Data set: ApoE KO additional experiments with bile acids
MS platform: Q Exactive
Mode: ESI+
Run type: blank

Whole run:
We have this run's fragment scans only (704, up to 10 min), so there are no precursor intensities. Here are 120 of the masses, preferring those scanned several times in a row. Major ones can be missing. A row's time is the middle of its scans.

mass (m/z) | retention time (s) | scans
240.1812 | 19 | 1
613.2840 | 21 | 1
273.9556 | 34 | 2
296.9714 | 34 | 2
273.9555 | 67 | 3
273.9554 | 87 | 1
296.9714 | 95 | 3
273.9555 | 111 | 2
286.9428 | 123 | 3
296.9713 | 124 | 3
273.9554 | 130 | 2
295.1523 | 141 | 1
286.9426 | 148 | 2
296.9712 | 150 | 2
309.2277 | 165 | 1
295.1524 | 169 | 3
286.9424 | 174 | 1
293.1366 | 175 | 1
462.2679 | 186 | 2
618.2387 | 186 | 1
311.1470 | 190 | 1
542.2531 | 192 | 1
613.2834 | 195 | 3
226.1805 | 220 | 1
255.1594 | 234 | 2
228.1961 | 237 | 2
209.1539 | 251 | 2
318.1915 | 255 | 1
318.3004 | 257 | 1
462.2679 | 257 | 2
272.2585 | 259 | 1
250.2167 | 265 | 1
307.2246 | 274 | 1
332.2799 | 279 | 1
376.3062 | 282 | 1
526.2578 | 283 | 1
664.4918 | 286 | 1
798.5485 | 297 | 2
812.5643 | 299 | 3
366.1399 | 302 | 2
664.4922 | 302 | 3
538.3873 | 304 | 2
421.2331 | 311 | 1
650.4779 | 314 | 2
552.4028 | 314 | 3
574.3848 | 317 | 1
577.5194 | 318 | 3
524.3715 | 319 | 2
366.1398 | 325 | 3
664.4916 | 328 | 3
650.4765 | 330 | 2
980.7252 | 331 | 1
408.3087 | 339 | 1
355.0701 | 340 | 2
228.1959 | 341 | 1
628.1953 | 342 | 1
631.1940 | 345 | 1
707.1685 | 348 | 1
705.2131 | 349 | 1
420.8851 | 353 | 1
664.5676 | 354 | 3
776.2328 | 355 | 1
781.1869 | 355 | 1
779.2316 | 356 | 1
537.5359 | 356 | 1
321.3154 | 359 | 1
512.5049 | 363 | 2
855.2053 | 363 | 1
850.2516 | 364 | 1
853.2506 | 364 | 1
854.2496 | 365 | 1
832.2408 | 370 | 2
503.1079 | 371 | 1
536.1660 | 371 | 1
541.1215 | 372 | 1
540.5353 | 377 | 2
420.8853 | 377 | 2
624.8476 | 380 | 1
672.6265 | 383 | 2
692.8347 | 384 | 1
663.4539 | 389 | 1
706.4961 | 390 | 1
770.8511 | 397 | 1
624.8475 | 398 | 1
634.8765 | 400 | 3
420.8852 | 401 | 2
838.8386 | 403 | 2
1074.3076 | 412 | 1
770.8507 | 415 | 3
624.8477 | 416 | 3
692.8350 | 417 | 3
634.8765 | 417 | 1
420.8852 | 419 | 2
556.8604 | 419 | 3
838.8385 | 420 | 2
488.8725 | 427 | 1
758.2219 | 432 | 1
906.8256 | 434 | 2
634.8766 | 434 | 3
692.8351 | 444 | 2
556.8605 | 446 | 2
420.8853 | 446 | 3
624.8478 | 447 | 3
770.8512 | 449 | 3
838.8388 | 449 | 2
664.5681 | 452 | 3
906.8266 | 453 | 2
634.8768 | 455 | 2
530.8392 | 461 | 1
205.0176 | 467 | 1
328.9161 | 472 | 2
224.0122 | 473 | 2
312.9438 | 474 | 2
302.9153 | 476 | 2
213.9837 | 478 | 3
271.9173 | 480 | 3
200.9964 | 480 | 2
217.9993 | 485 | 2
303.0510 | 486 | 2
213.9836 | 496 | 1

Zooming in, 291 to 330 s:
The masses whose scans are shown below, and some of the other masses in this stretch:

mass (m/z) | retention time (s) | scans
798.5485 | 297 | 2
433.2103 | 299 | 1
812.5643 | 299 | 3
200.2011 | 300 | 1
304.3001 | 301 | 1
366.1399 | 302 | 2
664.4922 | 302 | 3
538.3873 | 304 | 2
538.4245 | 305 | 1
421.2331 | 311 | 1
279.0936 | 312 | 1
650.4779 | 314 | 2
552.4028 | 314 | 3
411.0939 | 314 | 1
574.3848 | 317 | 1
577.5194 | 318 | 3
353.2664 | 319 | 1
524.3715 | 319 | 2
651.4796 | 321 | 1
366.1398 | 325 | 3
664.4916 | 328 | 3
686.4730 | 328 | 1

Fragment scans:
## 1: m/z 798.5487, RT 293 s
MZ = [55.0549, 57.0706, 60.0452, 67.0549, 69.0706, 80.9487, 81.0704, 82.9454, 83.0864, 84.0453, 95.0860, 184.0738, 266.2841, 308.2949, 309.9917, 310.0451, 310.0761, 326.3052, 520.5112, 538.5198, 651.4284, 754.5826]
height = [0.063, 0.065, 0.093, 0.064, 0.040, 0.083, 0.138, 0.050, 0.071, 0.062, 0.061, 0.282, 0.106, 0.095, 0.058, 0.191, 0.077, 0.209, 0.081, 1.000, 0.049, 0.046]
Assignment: Ion C40H81NO12P+, likely [M+H]+ of C40H80NO12P; structure open. Estimated probability 0.94. Class: Sphingolipids.
Annotated peaks:
  55.0549: C4H7+
  57.0706: C4H9+
  60.0452: C2H6NO+
  67.0549: C5H7+
  69.0706: C5H9+
  81.0704: C6H9+
  83.0864: C6H11+
  84.0453: C4H6NO+
  95.0860: C7H11+
  184.0738: C5H15NO4P+
  266.2841: C18H36N+
  308.2949: C20H38NO+
  310.0451: C10H15O9P+•
  326.3052: C20H40NO2+
  520.5112: C34H66NO2+
  538.5198: C34H68NO3+
  651.4284: C33H64O10P+

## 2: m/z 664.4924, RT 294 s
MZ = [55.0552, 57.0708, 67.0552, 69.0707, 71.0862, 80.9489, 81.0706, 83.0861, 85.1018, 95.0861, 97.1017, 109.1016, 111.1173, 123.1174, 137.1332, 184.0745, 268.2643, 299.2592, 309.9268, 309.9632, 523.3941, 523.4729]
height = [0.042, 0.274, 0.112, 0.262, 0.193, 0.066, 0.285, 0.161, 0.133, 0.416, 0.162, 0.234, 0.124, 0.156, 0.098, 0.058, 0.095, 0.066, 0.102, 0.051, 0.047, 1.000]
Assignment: Ion formula C35H71NO8P+; adduct and structure open. Estimated probability 1.00.
Annotated peaks:
  55.0552: C4H7+
  57.0708: C4H9+
  67.0552: C5H7+
  69.0707: C5H9+
  71.0862: C5H11+
  81.0706: C6H9+
  83.0861: C6H11+
  85.1018: C6H13+
  95.0861: C7H11+
  97.1017: C7H13+
  109.1016: C8H13+
  111.1173: C8H15+
  123.1174: C9H15+
  137.1332: C10H17+
  184.0745: C5H15NO4P+
  268.2643: C17H34NO+
  299.2592: C18H35O3+
  523.4729: C33H63O4+

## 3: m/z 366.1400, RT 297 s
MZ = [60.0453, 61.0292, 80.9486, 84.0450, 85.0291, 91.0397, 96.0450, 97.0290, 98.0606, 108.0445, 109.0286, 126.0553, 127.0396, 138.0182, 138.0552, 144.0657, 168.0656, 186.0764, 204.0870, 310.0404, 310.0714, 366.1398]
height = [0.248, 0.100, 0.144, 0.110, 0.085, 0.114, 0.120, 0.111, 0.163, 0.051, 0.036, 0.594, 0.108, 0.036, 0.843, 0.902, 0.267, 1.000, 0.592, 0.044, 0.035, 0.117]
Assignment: Ion formula C14H24NO10+; adduct and structure open. Estimated probability 1.00.
Annotated peaks:
  60.0453: C2H6NO+
  61.0292: C2H5O2+
  84.0450: C4H6NO+
  85.0291: C4H5O2+
  91.0397: C3H7O3+
  96.0450: C5H6NO+
  97.0290: C5H5O2+
  98.0606: C5H8NO+
  108.0445: C6H6NO+
  126.0553: C6H8NO2+
  127.0396: C6H7O3+
  138.0552: C7H8NO2+
  144.0657: C6H10NO3+
  168.0656: C8H10NO3+
  186.0764: C8H12NO4+
  204.0870: C8H14NO5+
  366.1398: C14H24NO10+ precursor

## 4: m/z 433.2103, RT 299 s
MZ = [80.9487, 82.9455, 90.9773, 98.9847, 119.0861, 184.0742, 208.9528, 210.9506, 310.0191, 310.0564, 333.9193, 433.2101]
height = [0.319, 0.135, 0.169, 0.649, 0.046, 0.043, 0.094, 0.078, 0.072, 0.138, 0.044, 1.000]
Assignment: Ion formula C24H30N2NaO4+; adduct and structure open. Another ion of the same compound would help confirm this.

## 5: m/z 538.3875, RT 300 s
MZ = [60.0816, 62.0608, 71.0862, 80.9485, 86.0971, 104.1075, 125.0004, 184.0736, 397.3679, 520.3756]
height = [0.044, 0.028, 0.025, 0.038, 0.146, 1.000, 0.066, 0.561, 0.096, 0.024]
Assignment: Ion formula C27H57NO7P+; adduct and structure open. Estimated probability 1.00. Class: Glycerophospholipids.
Annotated peaks:
  60.0816: C3H10N+
  86.0971: C5H12N+
  104.1075: C5H14NO+
  125.0004: C2H6O4P+
  184.0736: C5H15NO4P+
  397.3679: C25H49O3+

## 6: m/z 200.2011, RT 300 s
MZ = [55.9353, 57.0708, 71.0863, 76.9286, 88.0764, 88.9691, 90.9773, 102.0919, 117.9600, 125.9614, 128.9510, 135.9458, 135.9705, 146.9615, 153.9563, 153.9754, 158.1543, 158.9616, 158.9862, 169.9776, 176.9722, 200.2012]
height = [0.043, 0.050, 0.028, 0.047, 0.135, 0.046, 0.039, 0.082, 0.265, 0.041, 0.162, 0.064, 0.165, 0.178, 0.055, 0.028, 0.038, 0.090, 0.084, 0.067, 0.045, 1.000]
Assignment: Ion C12H26NO+, likely [M+H]+ of C12H25NO; structure open.

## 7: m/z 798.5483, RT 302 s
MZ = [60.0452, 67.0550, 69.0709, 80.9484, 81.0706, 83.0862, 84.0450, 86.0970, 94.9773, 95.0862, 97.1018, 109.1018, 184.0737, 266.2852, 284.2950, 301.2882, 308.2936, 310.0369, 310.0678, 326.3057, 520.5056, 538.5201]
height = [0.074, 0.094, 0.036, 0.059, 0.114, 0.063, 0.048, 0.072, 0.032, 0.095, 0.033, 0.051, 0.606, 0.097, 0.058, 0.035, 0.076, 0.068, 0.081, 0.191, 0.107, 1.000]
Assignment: A weak lead: PI-Cer 34:0;O3, C40H80NO12P, [M+H]+. A better scan would help confirm this. Estimated probability 0.64.
Annotated peaks:
  60.0452: C2H6NO+
  67.0550: C5H7+
  81.0706: C6H9+
  83.0862: C6H11+
  84.0450: C4H6NO+
  86.0970: C5H12N+
  95.0862: C7H11+
  109.1018: C8H13+
  184.0737: C5H15NO4P+
  266.2852: C18H36N+
  284.2950: C18H38NO+
  326.3057: C20H40NO2+
  538.5201: C34H68NO3+

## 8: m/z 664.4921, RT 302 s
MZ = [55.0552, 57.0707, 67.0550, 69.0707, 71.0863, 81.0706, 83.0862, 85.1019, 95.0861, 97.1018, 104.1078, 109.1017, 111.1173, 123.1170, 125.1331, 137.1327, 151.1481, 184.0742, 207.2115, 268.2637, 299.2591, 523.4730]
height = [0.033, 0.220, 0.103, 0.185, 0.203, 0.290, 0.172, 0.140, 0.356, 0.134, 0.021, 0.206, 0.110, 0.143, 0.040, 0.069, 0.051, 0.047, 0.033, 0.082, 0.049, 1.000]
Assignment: PE 30:0, C35H70NO8P, [M+H]+; phosphatidylethanolamine by its class-specific fragments.
Annotated peaks:
  57.0707: C4H9+
  67.0550: C5H7+
  69.0707: C5H9+
  71.0863: C5H11+
  81.0706: C6H9+
  83.0862: C6H11+
  85.1019: C6H13+
  95.0861: C7H11+
  97.1018: C7H13+
  109.1017: C8H13+
  111.1173: C8H15+
  123.1170: C9H15+
  125.1331: C9H17+
  137.1327: C10H17+
  151.1481: C11H19+
  268.2637: C17H34NO+
  299.2591: C18H35O3+
  523.4730: C33H63O4+

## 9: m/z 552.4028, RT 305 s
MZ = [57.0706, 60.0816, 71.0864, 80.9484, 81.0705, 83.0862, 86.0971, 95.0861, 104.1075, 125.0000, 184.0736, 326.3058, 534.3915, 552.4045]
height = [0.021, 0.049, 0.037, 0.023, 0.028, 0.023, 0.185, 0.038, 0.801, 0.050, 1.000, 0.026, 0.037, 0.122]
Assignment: Fragments are those of a lysophosphatidylcholine. Mass fits LPC 20:0, C28H58NO7P, as [M+H]+. The spectrum gives chain length, not branching or attachment site.
Annotated peaks:
  60.0816: C3H10N+
  86.0971: C5H12N+
  104.1075: C5H14NO+
  125.0000: C2H6O4P+
  184.0736: C5H15NO4P+
  552.4045: C28H59NO7P+ precursor

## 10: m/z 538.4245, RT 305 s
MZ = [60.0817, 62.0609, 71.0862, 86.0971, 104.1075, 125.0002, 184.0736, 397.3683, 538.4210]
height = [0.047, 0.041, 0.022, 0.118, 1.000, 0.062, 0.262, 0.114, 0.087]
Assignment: Ion C28H61NO6P+, likely [M+H]+ of C28H60NO6P; structure open. Estimated probability 0.87.
Annotated peaks:
  60.0817: C3H10N+
  62.0609: C2H8NO+
  86.0971: C5H12N+
  104.1075: C5H14NO+
  125.0002: C2H6O4P+
  184.0736: C5H15NO4P+
  397.3683: C25H49O3+
  538.4210: C28H61NO6P+ precursor

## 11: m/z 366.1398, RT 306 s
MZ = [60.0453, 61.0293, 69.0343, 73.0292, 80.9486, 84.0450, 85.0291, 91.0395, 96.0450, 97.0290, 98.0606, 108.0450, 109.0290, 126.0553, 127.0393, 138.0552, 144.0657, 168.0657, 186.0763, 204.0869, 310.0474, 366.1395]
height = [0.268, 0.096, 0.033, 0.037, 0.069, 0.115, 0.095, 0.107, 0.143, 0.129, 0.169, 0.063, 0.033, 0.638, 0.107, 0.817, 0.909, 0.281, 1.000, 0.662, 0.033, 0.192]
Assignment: Ion formula C14H24NO10+; adduct and structure open. Estimated probability 1.00.
Annotated peaks:
  60.0453: C2H6NO+
  61.0293: C2H5O2+
  84.0450: C4H6NO+
  85.0291: C4H5O2+
  91.0395: C3H7O3+
  96.0450: C5H6NO+
  97.0290: C5H5O2+
  98.0606: C5H8NO+
  108.0450: C6H6NO+
  126.0553: C6H8NO2+
  127.0393: C6H7O3+
  138.0552: C7H8NO2+
  144.0657: C6H10NO3+
  168.0657: C8H10NO3+
  186.0763: C8H12NO4+
  204.0869: C8H14NO5+
  366.1395: C14H24NO10+ precursor

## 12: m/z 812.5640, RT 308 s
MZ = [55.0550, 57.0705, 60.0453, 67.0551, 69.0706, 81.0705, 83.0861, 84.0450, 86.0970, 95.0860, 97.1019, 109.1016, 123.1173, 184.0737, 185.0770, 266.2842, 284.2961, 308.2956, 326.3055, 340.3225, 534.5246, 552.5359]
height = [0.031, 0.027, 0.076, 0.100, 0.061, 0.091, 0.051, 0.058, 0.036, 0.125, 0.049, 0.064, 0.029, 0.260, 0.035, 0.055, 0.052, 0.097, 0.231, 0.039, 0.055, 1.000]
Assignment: A weak lead: PI-Cer 35:0;O3, C41H82NO12P, [M+H]+. Estimated probability 0.55.
Annotated peaks:
  60.0453: C2H6NO+
  67.0551: C5H7+
  69.0706: C5H9+
  81.0705: C6H9+
  83.0861: C6H11+
  84.0450: C4H6NO+
  95.0860: C7H11+
  97.1019: C7H13+
  109.1016: C8H13+
  184.0737: C5H15NO4P+
  266.2842: C18H36N+
  284.2961: C18H38NO+
  308.2956: C20H38NO+
  326.3055: C20H40NO2+
  534.5246: C35H68NO2+
  552.5359: C35H70NO3+

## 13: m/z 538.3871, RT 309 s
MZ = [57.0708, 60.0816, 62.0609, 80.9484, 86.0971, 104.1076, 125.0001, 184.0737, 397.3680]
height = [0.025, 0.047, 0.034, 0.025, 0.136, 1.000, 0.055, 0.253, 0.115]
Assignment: Ion formula C27H57NO7P+; adduct and structure open. Estimated probability 1.00. Class: Glycerophospholipids.
Annotated peaks:
  60.0816: C3H10N+
  86.0971: C5H12N+
  104.1076: C5H14NO+
  125.0001: C2H6O4P+
  184.0737: C5H15NO4P+
  397.3680: C25H49O3+

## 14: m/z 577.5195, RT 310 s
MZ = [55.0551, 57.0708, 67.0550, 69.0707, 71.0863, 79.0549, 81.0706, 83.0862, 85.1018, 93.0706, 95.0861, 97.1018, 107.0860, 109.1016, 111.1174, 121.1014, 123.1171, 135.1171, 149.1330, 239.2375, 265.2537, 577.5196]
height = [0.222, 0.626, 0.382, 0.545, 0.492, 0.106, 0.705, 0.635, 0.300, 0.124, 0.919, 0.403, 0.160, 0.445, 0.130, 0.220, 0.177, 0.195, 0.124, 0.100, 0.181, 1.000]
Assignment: Best ion formula, uncertain: C37H69O4+.
Annotated peaks:
  55.0551: C4H7+
  57.0708: C4H9+
  67.0550: C5H7+
  69.0707: C5H9+
  71.0863: C5H11+
  79.0549: C6H7+
  81.0706: C6H9+
  83.0862: C6H11+
  85.1018: C6H13+
  93.0706: C7H9+
  95.0861: C7H11+
  97.1018: C7H13+
  107.0860: C8H11+
  109.1016: C8H13+
  111.1174: C8H15+
  121.1014: C9H13+
  123.1171: C9H15+
  135.1171: C10H15+
  149.1330: C11H17+
  239.2375: C16H31O+
  265.2537: C18H33O+
  577.5196: C37H69O4+ precursor

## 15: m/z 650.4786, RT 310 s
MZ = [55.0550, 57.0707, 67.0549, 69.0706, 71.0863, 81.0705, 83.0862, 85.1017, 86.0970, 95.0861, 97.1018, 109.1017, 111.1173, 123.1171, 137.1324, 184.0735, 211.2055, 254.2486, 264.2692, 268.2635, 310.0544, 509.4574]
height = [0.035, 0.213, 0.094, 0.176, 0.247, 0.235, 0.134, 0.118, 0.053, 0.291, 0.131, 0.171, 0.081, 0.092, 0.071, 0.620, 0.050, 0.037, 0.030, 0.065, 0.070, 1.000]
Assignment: Ion formula C34H69NO8P+; adduct and structure open. Estimated probability 1.00. Class: Glycerophospholipids.
Annotated peaks:
  57.0707: C4H9+
  67.0549: C5H7+
  69.0706: C5H9+
  71.0863: C5H11+
  81.0705: C6H9+
  83.0862: C6H11+
  85.1017: C6H13+
  86.0970: C5H12N+
  95.0861: C7H11+
  97.1018: C7H13+
  109.1017: C8H13+
  111.1173: C8H15+
  123.1171: C9H15+
  137.1324: C10H17+
  184.0735: C5H15NO4P+
  211.2055: C14H27O+
  268.2635: C17H34NO+
  509.4574: C32H61O4+

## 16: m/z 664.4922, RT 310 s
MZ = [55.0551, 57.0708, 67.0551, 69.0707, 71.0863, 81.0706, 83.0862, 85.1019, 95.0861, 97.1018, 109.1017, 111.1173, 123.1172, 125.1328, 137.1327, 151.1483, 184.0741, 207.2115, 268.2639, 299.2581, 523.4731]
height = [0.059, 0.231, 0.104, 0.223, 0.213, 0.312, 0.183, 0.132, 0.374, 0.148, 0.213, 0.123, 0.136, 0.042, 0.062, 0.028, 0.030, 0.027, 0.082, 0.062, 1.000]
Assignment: Level 3: PE 30:0 | C35H70NO8P | [M+H]+. Sum composition; the individual chains are not resolved.
Annotated peaks:
  55.0551: C4H7+
  57.0708: C4H9+
  67.0551: C5H7+
  69.0707: C5H9+
  71.0863: C5H11+
  81.0706: C6H9+
  83.0862: C6H11+
  85.1019: C6H13+
  95.0861: C7H11+
  97.1018: C7H13+
  109.1017: C8H13+
  111.1173: C8H15+
  123.1172: C9H15+
  125.1328: C9H17+
  137.1327: C10H17+
  268.2639: C17H34NO+
  299.2581: C18H35O3+
  523.4731: C33H63O4+

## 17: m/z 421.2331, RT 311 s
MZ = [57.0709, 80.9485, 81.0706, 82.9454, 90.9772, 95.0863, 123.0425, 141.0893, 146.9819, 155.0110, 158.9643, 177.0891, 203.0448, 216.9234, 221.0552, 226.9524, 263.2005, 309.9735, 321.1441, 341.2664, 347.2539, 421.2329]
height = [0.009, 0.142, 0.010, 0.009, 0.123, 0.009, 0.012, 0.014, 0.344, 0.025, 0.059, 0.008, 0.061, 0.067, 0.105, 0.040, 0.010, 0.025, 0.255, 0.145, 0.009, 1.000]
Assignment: [M+Na]+ of C18H39O7P, probably Tri(butoxyethyl)phosphate, CCCCOCCOP(=O)(OCCOCCCC)OCCOCCCC. Estimated probability 0.85.
Annotated peaks:
  141.0893: C6H14NaO2+
  146.9819: C2H5NaO4P+
  203.0448: C6H13NaO4P+
  221.0552: C6H15NaO5P+
  321.1441: C12H27NaO6P+
  341.2664: C18H38NaO4+
  421.2329: C18H39NaO7P+ precursor
Structure candidates for C18H39O7P [M+Na]+, most likely first:
  Tri(butoxyethyl)phosphate, CCCCOCCOP(=O)(OCCOCCCC)OCCOCCCC (0.85)
  not listed (0.15)

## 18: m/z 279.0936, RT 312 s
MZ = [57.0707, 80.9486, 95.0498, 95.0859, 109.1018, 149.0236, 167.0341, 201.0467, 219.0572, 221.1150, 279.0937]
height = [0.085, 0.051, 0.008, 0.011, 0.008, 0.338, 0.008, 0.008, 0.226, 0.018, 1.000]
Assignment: Ion formula C18H16OP+; adduct and structure open.

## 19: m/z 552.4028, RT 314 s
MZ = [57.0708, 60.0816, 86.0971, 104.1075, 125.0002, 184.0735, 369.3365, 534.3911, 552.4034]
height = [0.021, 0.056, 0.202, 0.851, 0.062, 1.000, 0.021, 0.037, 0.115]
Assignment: Fragments are those of a lysophosphatidylcholine. Mass fits LPC 20:0, C28H58NO7P, as [M+H]+.
Annotated peaks:
  60.0816: C3H10N+
  86.0971: C5H12N+
  104.1075: C5H14NO+
  125.0002: C2H6O4P+
  184.0735: C5H15NO4P+
  552.4034: C28H59NO7P+ precursor

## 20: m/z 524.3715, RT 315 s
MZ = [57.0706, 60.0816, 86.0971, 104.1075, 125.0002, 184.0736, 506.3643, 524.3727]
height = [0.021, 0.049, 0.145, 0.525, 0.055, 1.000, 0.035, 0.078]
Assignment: Level 3: LPC 18:0 | C26H54NO7P | [M+H]+.
Annotated peaks:
  60.0816: C3H10N+
  86.0971: C5H12N+
  104.1075: C5H14NO+
  125.0002: C2H6O4P+
  184.0736: C5H15NO4P+
  524.3727: C26H55NO7P+ precursor

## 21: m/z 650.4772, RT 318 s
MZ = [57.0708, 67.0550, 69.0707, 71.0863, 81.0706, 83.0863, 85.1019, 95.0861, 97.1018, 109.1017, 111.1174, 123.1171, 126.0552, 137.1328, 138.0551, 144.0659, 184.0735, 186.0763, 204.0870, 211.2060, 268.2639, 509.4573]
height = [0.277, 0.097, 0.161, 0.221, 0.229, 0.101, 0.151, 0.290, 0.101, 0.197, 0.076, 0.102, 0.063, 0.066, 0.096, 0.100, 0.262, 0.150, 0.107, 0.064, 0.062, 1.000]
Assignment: Ion formula C34H69NO8P+; adduct and structure open. Estimated probability 1.00.
Annotated peaks:
  57.0708: C4H9+
  67.0550: C5H7+
  69.0707: C5H9+
  71.0863: C5H11+
  81.0706: C6H9+
  83.0863: C6H11+
  85.1019: C6H13+
  95.0861: C7H11+
  97.1018: C7H13+
  109.1017: C8H13+
  111.1174: C8H15+
  123.1171: C9H15+
  126.0552: C6H8NO2+
  137.1328: C10H17+
  138.0551: C7H8NO2+
  144.0659: C6H10NO3+
  184.0735: C5H15NO4P+
  186.0763: C8H12NO4+
  204.0870: C8H14NO5+
  211.2060: C14H27O+
  268.2639: C17H34NO+
  509.4573: C32H61O4+

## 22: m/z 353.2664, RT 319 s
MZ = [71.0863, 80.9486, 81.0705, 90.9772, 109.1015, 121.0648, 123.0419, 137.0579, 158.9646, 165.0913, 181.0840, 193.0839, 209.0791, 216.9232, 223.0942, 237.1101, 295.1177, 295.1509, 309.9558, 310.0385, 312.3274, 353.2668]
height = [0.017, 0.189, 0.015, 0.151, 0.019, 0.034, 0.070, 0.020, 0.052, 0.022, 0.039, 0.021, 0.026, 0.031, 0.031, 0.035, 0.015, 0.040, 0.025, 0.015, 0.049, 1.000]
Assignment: Fragments with one fitting formula: 109.1015 C8H13+, 81.0705 C6H9+, 71.0863 C5H11+.

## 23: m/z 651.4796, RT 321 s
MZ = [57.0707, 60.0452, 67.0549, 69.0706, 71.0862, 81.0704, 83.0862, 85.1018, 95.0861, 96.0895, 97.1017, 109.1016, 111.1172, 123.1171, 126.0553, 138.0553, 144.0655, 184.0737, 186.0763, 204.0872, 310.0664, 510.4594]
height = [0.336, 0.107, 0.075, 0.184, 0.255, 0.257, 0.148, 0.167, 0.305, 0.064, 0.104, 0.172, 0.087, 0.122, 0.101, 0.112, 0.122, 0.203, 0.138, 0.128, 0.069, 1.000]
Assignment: Best ion formula, uncertain: C34H69NO8P+. The selected precursor is its M+1 isotope peak. Estimated probability 0.84.

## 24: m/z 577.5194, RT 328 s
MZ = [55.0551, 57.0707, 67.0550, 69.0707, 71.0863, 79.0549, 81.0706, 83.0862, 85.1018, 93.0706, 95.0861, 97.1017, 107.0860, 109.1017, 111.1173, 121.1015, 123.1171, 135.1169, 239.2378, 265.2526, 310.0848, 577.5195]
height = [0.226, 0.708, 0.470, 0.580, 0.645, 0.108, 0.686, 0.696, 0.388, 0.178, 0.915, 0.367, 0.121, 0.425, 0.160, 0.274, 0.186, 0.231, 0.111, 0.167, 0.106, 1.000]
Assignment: Best ion formula, uncertain: C37H69O4+.
Annotated peaks:
  55.0551: C4H7+
  57.0707: C4H9+
  67.0550: C5H7+
  69.0707: C5H9+
  71.0863: C5H11+
  79.0549: C6H7+
  81.0706: C6H9+
  83.0862: C6H11+
  85.1018: C6H13+
  93.0706: C7H9+
  95.0861: C7H11+
  97.1017: C7H13+
  107.0860: C8H11+
  109.1017: C8H13+
  111.1173: C8H15+
  121.1015: C9H13+
  123.1171: C9H15+
  135.1169: C10H15+
  239.2378: C16H31O+
  265.2526: C18H33O+
  577.5195: C37H69O4+ precursor

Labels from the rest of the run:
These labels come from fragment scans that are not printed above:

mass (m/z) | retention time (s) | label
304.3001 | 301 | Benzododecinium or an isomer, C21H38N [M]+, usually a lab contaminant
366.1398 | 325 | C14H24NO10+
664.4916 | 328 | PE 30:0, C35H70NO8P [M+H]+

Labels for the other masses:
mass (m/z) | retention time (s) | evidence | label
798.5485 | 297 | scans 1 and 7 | tentatively PI-Cer 34:0;O3, C40H80NO12P [M+H]+
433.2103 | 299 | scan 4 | probably C24H30N2NaO4+
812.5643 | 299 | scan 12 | tentatively PI-Cer 35:0;O3, C41H82NO12P [M+H]+
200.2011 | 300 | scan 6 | probably C12H25NO [M+H]+
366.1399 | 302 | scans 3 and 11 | C14H24NO10+
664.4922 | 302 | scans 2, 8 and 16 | PE 30:0, C35H70NO8P [M+H]+
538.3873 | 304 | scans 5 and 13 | C27H57NO7P+
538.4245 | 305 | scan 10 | probably C28H60NO6P [M+H]+
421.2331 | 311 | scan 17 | likely Tri(butoxyethyl)phosphate, C18H39O7P [M+Na]+, usually a lab contaminant
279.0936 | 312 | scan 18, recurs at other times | probably C18H16OP+ (perhaps background, or a peak's tail)
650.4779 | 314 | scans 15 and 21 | C34H69NO8P+
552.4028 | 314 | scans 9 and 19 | LPC 20:0, C28H58NO7P [M+H]+
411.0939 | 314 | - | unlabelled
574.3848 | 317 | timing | probably [M+Na]+ of the molecule that gives 552.4028 (LPC 20:0)
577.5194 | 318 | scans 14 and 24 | tentatively C37H69O4+
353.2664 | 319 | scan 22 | unlabelled
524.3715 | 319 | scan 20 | LPC 18:0, C26H54NO7P [M+H]+
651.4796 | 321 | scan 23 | perhaps an isotope peak of C34H69NO8P+
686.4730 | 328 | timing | probably [M+Na]+ of the molecule that gives 664.4916 (PE 30:0)

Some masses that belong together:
- At 314 s, 2 masses probably come from one molecule, LPC 20:0 (C28H58NO7P): 552.4028 [M+H]+ and 574.3848 [M+Na]+.
- At 328 s, 2 masses probably come from one molecule, PE 30:0 (C35H70NO8P): 664.4916 [M+H]+ and 686.4730 [M+Na]+.